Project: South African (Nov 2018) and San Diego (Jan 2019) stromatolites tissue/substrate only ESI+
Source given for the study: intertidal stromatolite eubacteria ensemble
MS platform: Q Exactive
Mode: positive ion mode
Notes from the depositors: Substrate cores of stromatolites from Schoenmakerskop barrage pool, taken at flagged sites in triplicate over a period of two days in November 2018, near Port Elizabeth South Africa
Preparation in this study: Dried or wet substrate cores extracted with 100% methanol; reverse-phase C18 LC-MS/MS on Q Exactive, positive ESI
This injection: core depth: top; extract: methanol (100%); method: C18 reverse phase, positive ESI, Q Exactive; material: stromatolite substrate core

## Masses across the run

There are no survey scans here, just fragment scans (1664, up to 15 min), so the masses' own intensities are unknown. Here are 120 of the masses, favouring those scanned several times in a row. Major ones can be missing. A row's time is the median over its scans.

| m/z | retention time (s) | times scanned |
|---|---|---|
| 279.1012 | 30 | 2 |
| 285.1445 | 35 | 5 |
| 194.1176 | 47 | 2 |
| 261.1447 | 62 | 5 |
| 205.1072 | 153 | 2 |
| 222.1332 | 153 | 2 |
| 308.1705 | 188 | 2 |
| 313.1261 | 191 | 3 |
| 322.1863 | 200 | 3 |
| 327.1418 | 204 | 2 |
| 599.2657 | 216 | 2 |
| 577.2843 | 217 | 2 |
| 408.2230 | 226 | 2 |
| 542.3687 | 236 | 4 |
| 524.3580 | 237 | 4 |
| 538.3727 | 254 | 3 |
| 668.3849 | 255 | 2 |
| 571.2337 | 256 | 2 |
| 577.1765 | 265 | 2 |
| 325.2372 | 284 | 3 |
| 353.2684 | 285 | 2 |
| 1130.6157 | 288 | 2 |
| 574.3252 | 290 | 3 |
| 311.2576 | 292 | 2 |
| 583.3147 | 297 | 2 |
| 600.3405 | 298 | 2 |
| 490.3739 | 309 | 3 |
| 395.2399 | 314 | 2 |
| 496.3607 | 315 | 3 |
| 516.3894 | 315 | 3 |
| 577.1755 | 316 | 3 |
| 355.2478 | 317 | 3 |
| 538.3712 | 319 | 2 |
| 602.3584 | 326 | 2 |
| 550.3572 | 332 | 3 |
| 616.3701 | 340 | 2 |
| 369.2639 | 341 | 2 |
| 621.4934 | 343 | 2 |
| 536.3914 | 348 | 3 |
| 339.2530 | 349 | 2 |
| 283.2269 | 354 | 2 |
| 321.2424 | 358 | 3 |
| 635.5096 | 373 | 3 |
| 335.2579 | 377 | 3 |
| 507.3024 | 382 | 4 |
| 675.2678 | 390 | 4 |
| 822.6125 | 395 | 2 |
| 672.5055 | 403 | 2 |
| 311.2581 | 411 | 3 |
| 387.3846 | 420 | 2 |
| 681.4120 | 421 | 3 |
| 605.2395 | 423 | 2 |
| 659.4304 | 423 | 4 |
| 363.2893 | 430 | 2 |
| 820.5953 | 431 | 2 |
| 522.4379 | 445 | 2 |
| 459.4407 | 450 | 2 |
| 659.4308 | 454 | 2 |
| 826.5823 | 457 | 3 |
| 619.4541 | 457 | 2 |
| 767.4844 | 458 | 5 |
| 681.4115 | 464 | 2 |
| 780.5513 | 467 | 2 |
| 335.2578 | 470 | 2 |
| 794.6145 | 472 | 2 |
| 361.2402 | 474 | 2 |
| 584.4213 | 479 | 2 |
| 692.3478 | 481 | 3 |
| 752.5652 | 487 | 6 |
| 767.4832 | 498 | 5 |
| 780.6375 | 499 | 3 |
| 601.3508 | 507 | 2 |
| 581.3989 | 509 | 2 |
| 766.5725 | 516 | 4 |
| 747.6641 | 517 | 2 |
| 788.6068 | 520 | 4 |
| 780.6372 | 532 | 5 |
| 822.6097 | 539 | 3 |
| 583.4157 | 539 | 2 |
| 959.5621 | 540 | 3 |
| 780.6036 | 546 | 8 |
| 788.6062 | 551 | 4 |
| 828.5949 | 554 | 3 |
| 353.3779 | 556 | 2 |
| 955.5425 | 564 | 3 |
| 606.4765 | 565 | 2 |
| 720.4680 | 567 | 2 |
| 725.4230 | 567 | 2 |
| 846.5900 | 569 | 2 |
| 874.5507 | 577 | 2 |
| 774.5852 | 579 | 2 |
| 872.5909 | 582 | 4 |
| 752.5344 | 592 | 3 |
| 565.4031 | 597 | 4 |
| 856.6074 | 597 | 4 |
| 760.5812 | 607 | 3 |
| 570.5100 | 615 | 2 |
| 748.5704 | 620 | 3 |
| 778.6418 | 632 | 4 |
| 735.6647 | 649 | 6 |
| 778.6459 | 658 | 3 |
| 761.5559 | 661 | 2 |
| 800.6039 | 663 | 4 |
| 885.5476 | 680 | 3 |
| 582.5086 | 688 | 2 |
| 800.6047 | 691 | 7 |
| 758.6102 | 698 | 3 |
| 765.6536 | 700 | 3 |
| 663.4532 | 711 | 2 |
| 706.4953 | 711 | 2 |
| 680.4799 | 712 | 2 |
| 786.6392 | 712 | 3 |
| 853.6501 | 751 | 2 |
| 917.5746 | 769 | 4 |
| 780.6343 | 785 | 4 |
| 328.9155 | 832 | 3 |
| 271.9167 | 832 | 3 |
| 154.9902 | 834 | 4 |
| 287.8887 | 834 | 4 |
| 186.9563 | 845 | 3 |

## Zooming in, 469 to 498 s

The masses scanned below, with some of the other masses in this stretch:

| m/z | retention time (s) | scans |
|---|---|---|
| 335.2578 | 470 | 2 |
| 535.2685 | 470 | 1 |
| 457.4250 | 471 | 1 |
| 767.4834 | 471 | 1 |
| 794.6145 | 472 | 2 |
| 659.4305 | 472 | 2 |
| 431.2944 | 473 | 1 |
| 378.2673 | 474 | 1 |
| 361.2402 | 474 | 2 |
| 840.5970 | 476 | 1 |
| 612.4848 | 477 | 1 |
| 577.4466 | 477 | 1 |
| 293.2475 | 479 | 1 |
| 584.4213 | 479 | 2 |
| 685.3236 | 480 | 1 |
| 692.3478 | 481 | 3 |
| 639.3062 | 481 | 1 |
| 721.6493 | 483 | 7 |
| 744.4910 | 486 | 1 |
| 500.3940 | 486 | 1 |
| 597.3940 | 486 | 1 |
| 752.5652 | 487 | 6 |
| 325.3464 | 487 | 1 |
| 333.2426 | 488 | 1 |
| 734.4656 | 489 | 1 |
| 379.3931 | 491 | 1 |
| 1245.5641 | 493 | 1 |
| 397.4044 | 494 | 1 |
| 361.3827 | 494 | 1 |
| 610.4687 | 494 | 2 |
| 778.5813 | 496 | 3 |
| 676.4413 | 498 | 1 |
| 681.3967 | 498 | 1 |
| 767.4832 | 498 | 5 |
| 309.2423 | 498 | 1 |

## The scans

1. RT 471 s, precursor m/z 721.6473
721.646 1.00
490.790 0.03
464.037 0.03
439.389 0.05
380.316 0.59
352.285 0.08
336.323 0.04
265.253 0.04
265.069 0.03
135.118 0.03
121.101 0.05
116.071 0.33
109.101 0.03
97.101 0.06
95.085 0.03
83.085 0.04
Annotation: By mass alone: 121.101 C9H13+, 116.071 C5H10NO2+, 97.101 C7H13+, 95.085 C7H11+, 83.085 C6H11+. Ranked ion formulas (unconfirmed): C44H85N2O5+, score 0.10.

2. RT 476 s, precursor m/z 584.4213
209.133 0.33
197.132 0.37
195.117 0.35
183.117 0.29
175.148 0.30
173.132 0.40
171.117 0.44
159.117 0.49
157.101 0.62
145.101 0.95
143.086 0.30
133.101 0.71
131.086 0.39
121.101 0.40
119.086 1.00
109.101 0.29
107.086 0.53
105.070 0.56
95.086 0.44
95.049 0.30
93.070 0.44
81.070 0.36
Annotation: By mass alone: 173.132 C13H17+, 171.117 C13H15+, 159.117 C12H15+, 157.101 C12H13+, 145.101 C11H13+, 143.086 C11H11+, 133.101 C10H13+, 131.086 C10H11+, 121.101 C9H13+, 119.086 C9H11+, 109.101 C8H13+, 107.086 C8H11+, 105.070 C8H9+, 95.086 C7H11+, 95.049 C6H7O+, 93.070 C7H9+, 81.070 C6H9+. Ranked ion formulas (unconfirmed): C38H54N3O2+, score 0.28.

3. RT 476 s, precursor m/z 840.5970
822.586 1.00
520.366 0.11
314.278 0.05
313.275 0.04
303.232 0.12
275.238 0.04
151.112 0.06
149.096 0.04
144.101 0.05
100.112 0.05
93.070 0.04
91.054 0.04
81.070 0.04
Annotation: Losses from the precursor: H2O to 822.586. By mass alone: 151.112 C10H15O+, 100.112 C6H14N+.

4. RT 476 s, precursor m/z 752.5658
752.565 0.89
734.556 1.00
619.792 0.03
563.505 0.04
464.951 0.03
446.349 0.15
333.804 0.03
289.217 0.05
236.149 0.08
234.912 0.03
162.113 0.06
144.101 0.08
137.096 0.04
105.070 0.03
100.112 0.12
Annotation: Losses from the precursor: H2O to 734.556. Ranked ion formulas (unconfirmed): C43H78NO9+, score 0.84; C41H79NNaO9+, score 0.12. The first would be C43H77NO9 as [M+H]+. If C43H78NO9+: assigned ions: 734.556 C43H76NO8+, 563.505 C36H67O4+, 446.349 C24H48NO6+, 289.217 C19H29O2+, 236.149 C10H22NO5+, 162.113 C7H16NO3+, 144.101 C7H14NO2+, 100.112 C6H14N+.

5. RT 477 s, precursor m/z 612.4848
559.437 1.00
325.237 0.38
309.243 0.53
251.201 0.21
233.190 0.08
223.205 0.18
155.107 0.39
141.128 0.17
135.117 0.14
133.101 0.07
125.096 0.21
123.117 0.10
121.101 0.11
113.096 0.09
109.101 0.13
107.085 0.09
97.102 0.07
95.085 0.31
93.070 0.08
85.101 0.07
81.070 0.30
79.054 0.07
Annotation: Ranked ion formulas (unconfirmed): C35H66NO7+, score 0.56. If C35H66NO7+: fragments: 559.437 C35H59O5+, 325.237 C19H33O4+, 309.243 C19H33O3+, 251.201 C16H27O2+, 233.190 C16H25O+, 223.205 C15H27O+, 155.107 C9H15O2+, 141.128 C9H17O+, 135.117 C10H15+, 133.101 C10H13+, 125.096 C8H13O+, 123.117 C9H15+, 121.101 C9H13+, 113.096 C7H13O+, 109.101 C8H13+, 107.085 C8H11+, 97.102 C7H13+, 95.085 C7H11+, 93.070 C7H9+, 85.101 C6H13+, 81.070 C6H9+, 79.054 C6H7+.

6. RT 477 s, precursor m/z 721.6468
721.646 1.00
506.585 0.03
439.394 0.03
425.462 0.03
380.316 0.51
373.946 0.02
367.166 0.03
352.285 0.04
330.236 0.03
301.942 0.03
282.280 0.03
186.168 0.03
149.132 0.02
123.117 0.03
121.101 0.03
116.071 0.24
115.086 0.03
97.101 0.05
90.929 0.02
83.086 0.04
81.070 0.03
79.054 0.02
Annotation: By mass alone: 123.117 C9H15+, 121.101 C9H13+, 116.071 C5H10NO2+, 115.086 C5H11N2O+, 97.101 C7H13+, 83.086 C6H11+, 81.070 C6H9+. Ranked ion formulas (unconfirmed): C44H85N2O5+, score 0.19.

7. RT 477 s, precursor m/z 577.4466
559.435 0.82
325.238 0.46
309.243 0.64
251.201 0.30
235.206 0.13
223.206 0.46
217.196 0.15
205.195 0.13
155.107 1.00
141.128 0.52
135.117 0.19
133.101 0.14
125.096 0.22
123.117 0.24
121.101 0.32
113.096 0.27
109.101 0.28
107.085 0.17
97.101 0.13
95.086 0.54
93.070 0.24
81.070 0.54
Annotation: Ion formula probably C35H61O6+. Estimated probability 0.90.
Peak assignments: 559.435: C35H59O5+ (loss of H2O); 325.238: C19H33O4+; 309.243: C19H33O3+; 251.201: C16H27O2+; 235.206: C16H27O+; 223.206: C15H27O+; 217.196: C16H25+; 205.195: C15H25+; 155.107: C9H15O2+; 141.128: C9H17O+; 135.117: C10H15+; 133.101: C10H13+; 125.096: C8H13O+; 123.117: C9H15+; 121.101: C9H13+; 113.096: C7H13O+; 109.101: C8H13+; 107.085: C8H11+; 97.101: C7H13+; 95.086: C7H11+; 93.070: C7H9+; 81.070: C6H9+

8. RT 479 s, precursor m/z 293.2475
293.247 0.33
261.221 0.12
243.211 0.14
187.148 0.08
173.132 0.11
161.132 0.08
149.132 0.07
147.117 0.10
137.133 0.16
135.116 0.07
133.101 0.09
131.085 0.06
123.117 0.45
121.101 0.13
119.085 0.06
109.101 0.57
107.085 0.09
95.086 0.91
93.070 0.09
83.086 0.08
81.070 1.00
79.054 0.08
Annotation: Likely formula C19H32O2 ([M+H]+, ion C19H33O2+). Estimated probability 0.93.
Peak assignments: 293.247: C19H33O2+ (precursor); 261.221: C18H29O+ (loss of CH4O); 243.211: C18H27+; 161.132: C12H17+; 149.132: C11H17+; 147.117: C11H15+; 137.133: C10H17+; 135.116: C10H15+; 133.101: C10H13+; 131.085: C10H11+; 123.117: C9H15+; 121.101: C9H13+; 119.085: C9H11+; 109.101: C8H13+; 107.085: C8H11+; 95.086: C7H11+; 93.070: C7H9+; 83.086: C6H11+; 81.070: C6H9+; 79.054: C6H7+

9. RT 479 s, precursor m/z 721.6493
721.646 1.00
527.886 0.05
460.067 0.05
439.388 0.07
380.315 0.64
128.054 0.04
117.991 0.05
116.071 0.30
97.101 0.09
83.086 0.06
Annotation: By mass alone: 116.071 C5H10NO2+, 97.101 C7H13+, 83.086 C6H11+.

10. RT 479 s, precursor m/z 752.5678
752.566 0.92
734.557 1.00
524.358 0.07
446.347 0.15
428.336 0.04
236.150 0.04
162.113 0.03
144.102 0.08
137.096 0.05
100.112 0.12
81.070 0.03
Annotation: C43H78NO9+ fits the precursor's mass; [M+H]+ of C43H77NO9. Structure not assigned.
Peak assignments: 752.566: C43H78NO9+ (precursor); 734.557: C43H76NO8+ (loss of H2O); 524.358: C29H50NO7+; 446.347: C24H48NO6+; 144.102: C7H14NO2+; 137.096: C9H13O+; 100.112: C6H14N+

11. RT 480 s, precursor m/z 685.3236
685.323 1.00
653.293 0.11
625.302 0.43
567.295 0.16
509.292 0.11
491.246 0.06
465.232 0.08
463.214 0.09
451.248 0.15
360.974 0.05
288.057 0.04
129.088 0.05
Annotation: Losses from the precursor: C2H4O2 to 625.302, C6H8O6 to 509.292.

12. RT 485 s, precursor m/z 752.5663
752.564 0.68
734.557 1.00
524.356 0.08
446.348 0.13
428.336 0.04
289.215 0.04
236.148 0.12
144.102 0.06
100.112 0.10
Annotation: Formula C43H77NO9 ([M+H]+), rings plus double bonds: 6. No structure assigned.
Peak assignments: 752.564: C43H78NO9+ (precursor); 734.557: C43H76NO8+ (loss of H2O); 524.356: C29H50NO7+; 446.348: C24H48NO6+; 428.336: C24H46NO5+; 289.215: C19H29O2+; 236.148: C10H22NO5+; 144.102: C7H14NO2+; 100.112: C6H14N+

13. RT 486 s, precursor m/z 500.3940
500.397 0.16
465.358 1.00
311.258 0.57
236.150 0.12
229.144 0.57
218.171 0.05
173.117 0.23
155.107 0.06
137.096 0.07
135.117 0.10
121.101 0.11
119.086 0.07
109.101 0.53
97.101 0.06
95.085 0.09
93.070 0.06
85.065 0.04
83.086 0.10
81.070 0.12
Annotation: Likely formula C28H50O6 ([M+NH4]+, ion C28H54NO6+). Estimated probability 0.95. Class: Glycerolipids.
Peak assignments: 500.397: C28H54NO6+ (precursor); 465.358: C28H49O5+ (loss of H2O + NH3); 311.258: C19H35O3+; 236.150: C10H22NO5+; 229.144: C12H21O4+; 173.117: C9H17O3+; 155.107: C9H15O2+; 137.096: C9H13O+; 135.117: C10H15+; 121.101: C9H13+; 119.086: C9H11+; 109.101: C8H13+; 97.101: C7H13+; 95.085: C7H11+; 93.070: C7H9+; 85.065: C5H9O+; 83.086: C6H11+; 81.070: C6H9+

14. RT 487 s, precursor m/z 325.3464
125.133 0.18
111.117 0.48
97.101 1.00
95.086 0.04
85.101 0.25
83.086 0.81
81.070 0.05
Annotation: A weak lead: FOH 22:1, C22H44O, [M+H]+. Estimated probability 0.53.
Peak assignments: 125.133: C9H17+; 111.117: C8H15+; 97.101: C7H13+; 85.101: C6H13+; 83.086: C6H11+; 81.070: C6H9+

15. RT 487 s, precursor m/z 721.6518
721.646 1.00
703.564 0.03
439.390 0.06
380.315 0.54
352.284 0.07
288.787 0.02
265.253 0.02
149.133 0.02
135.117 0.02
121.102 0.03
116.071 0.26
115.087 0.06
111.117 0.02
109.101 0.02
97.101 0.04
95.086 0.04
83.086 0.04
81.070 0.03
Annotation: By mass alone: 121.102 C9H13+, 116.071 C5H10NO2+, 115.087 C5H11N2O+, 97.101 C7H13+, 95.086 C7H11+, 83.086 C6H11+, 81.070 C6H9+.

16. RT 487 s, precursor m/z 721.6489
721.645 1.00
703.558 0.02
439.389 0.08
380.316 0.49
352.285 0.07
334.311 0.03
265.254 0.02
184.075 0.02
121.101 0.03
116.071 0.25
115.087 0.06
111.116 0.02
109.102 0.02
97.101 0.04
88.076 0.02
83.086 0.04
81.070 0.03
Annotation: By mass alone: 121.101 C9H13+, 116.071 C5H10NO2+, 115.087 C5H11N2O+, 97.101 C7H13+, 83.086 C6H11+, 81.070 C6H9+.

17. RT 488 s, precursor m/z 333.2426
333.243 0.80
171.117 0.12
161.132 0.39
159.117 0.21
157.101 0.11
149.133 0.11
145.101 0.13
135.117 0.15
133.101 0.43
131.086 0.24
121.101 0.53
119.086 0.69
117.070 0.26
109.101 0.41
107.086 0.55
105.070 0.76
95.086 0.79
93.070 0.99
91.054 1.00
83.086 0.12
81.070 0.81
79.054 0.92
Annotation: Composition C21H33O3+; not identified further. Estimated probability 1.00.
Peak assignments: 333.243: C21H33O3+ (precursor); 171.117: C13H15+; 161.132: C12H17+; 159.117: C12H15+; 157.101: C12H13+; 149.133: C11H17+; 145.101: C11H13+; 135.117: C10H15+; 133.101: C10H13+; 131.086: C10H11+; 121.101: C9H13+; 119.086: C9H11+; 117.070: C9H9+; 109.101: C8H13+; 107.086: C8H11+; 105.070: C8H9+; 95.086: C7H11+; 93.070: C7H9+; 91.054: C7H7+; 83.086: C6H11+; 81.070: C6H9+; 79.054: C6H7+

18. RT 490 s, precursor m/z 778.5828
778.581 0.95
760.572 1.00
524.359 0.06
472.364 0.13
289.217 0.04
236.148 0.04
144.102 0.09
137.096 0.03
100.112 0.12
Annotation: Losses from the precursor: H2O to 760.572. By mass alone: 144.102 C7H14NO2+, 100.112 C6H14N+.

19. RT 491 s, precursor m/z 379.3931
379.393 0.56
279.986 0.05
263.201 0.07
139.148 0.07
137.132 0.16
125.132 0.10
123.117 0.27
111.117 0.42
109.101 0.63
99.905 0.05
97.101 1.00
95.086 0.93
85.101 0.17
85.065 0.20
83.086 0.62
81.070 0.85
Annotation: Composition C26H51O+; not identified further. Estimated probability 0.98.
Peak assignments: 379.393: C26H51O+ (precursor); 139.148: C10H19+; 137.132: C10H17+; 125.132: C9H17+; 123.117: C9H15+; 111.117: C8H15+; 109.101: C8H13+; 97.101: C7H13+; 95.086: C7H11+; 85.101: C6H13+; 85.065: C5H9O+; 83.086: C6H11+; 81.070: C6H9+

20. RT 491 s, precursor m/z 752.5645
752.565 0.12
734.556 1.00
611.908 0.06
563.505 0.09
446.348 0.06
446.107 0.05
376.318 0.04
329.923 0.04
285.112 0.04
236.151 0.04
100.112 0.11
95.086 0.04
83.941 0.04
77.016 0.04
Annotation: Ranked ion formulas (unconfirmed): C43H78NO9+, score 0.78. The first would be C43H77NO9 as [M+H]+. If C43H78NO9+: fragment formulas: 734.556 C43H76NO8+, 563.505 C36H67O4+, 446.348 C24H48NO6+, 285.112 C17H17O4+, 100.112 C6H14N+.

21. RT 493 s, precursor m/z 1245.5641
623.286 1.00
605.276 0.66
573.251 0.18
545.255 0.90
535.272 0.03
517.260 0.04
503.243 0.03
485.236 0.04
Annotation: Ion formula probably C72H77N8O12+. Some main peaks are unassigned, so the spectrum may be mixed.

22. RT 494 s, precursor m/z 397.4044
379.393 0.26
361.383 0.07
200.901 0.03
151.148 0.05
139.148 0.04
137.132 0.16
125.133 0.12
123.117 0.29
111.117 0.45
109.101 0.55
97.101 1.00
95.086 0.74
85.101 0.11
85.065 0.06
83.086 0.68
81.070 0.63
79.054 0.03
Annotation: Composition C26H53O2+; not identified further. Estimated probability 1.00. Class: Fatty Acyls.
Peak assignments: 379.393: C26H51O+ (loss of H2O); 361.383: C26H49+ (loss of 2 H2O); 151.148: C11H19+; 137.132: C10H17+; 125.133: C9H17+; 123.117: C9H15+; 111.117: C8H15+; 109.101: C8H13+; 97.101: C7H13+; 95.086: C7H11+; 85.101: C6H13+; 85.065: C5H9O+; 83.086: C6H11+; 81.070: C6H9+

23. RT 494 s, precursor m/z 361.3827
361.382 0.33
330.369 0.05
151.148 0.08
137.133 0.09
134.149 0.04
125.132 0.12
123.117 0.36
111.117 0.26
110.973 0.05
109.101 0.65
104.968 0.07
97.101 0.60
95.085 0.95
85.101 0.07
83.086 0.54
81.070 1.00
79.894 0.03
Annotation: Composition C26H49+; not identified further. Estimated probability 0.92.
Peak assignments: 361.382: C26H49+ (precursor); 151.148: C11H19+; 137.133: C10H17+; 125.132: C9H17+; 123.117: C9H15+; 111.117: C8H15+; 109.101: C8H13+; 97.101: C7H13+; 95.085: C7H11+; 85.101: C6H13+; 83.086: C6H11+; 81.070: C6H9+

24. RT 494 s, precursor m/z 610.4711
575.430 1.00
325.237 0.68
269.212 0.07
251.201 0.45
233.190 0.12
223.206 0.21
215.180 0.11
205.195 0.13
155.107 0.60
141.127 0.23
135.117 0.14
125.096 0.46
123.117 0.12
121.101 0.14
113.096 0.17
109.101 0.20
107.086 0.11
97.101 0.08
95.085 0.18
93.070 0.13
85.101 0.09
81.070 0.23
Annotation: Ion formula probably C35H64NO7+.
Peak assignments: 575.430: C35H59O6+ (loss of H2O + NH3); 325.237: C19H33O4+; 269.212: C16H29O3+; 251.201: C16H27O2+; 233.190: C16H25O+; 223.206: C15H27O+; 215.180: C16H23+; 205.195: C15H25+; 155.107: C9H15O2+; 141.127: C9H17O+; 135.117: C10H15+; 125.096: C8H13O+; 123.117: C9H15+; 121.101: C9H13+; 113.096: C7H13O+; 109.101: C8H13+; 107.086: C8H11+; 97.101: C7H13+; 95.085: C7H11+; 93.070: C7H9+; 85.101: C6H13+; 81.070: C6H9+

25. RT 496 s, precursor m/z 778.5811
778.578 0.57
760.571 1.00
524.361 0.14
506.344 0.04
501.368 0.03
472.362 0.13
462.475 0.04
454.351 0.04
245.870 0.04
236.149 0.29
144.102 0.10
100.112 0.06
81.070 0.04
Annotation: Losses from the precursor: H2O to 760.571. By mass alone: 144.102 C7H14NO2+, 100.112 C6H14N+.

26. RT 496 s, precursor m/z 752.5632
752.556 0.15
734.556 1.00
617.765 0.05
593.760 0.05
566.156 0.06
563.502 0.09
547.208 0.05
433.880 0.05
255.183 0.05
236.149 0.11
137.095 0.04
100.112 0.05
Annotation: Ranked ion formulas (unconfirmed): C41H79NNaO9+, score 0.55. The first would be C41H79NO9 as [M+Na]+. If C41H79NNaO9+: fragment formulas: 734.556 C41H77NNaO8+, 236.149 C10H22NO5+, 100.112 C6H14N+.

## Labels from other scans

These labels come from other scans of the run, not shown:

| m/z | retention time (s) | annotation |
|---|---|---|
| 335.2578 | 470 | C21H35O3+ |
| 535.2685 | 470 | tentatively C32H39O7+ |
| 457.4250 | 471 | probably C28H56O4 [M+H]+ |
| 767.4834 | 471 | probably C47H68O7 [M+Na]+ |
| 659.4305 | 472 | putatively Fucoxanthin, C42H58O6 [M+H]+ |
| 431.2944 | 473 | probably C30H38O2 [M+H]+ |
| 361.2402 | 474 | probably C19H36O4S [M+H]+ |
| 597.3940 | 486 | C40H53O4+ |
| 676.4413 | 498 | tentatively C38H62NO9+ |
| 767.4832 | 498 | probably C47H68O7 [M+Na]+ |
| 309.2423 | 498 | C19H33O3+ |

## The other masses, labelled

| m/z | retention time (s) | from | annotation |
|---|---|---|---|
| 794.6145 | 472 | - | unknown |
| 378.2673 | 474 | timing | probably [M+NH4]+ of the molecule that gives 361.2402 (C19H36O4S) |
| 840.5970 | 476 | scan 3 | unknown |
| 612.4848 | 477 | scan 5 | unknown |
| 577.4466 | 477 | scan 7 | tentatively C35H61O6+ |
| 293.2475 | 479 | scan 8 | probably C19H32O2 [M+H]+ |
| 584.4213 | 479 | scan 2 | unknown |
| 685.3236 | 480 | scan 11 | unknown |
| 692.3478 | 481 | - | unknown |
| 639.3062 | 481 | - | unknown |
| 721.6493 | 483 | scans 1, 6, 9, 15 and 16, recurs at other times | unknown (perhaps background, or a peak's tail) |
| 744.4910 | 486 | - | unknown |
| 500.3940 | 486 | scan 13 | probably C28H50O6 [M+NH4]+ |
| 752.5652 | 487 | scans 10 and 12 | probably C43H77NO9 [M+H]+ |
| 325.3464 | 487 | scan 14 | tentatively FOH 22:1, C22H44O [M+H]+ |
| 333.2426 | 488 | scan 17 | C21H33O3+ |
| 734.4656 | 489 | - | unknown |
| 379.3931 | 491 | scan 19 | C26H51O+ |
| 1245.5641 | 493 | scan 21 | tentatively C72H77N8O12+ (the spectrum may be mixed) |
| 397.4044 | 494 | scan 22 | C26H53O2+ |
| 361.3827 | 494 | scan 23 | C26H49+ |
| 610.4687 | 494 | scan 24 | tentatively C35H64NO7+ |
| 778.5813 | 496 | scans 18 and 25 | unknown |
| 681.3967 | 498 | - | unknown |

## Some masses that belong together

- At 474 s, 2 masses probably come from one molecule, C19H36O4S: 361.2402 [M+H]+ and 378.2673 [M+NH4]+.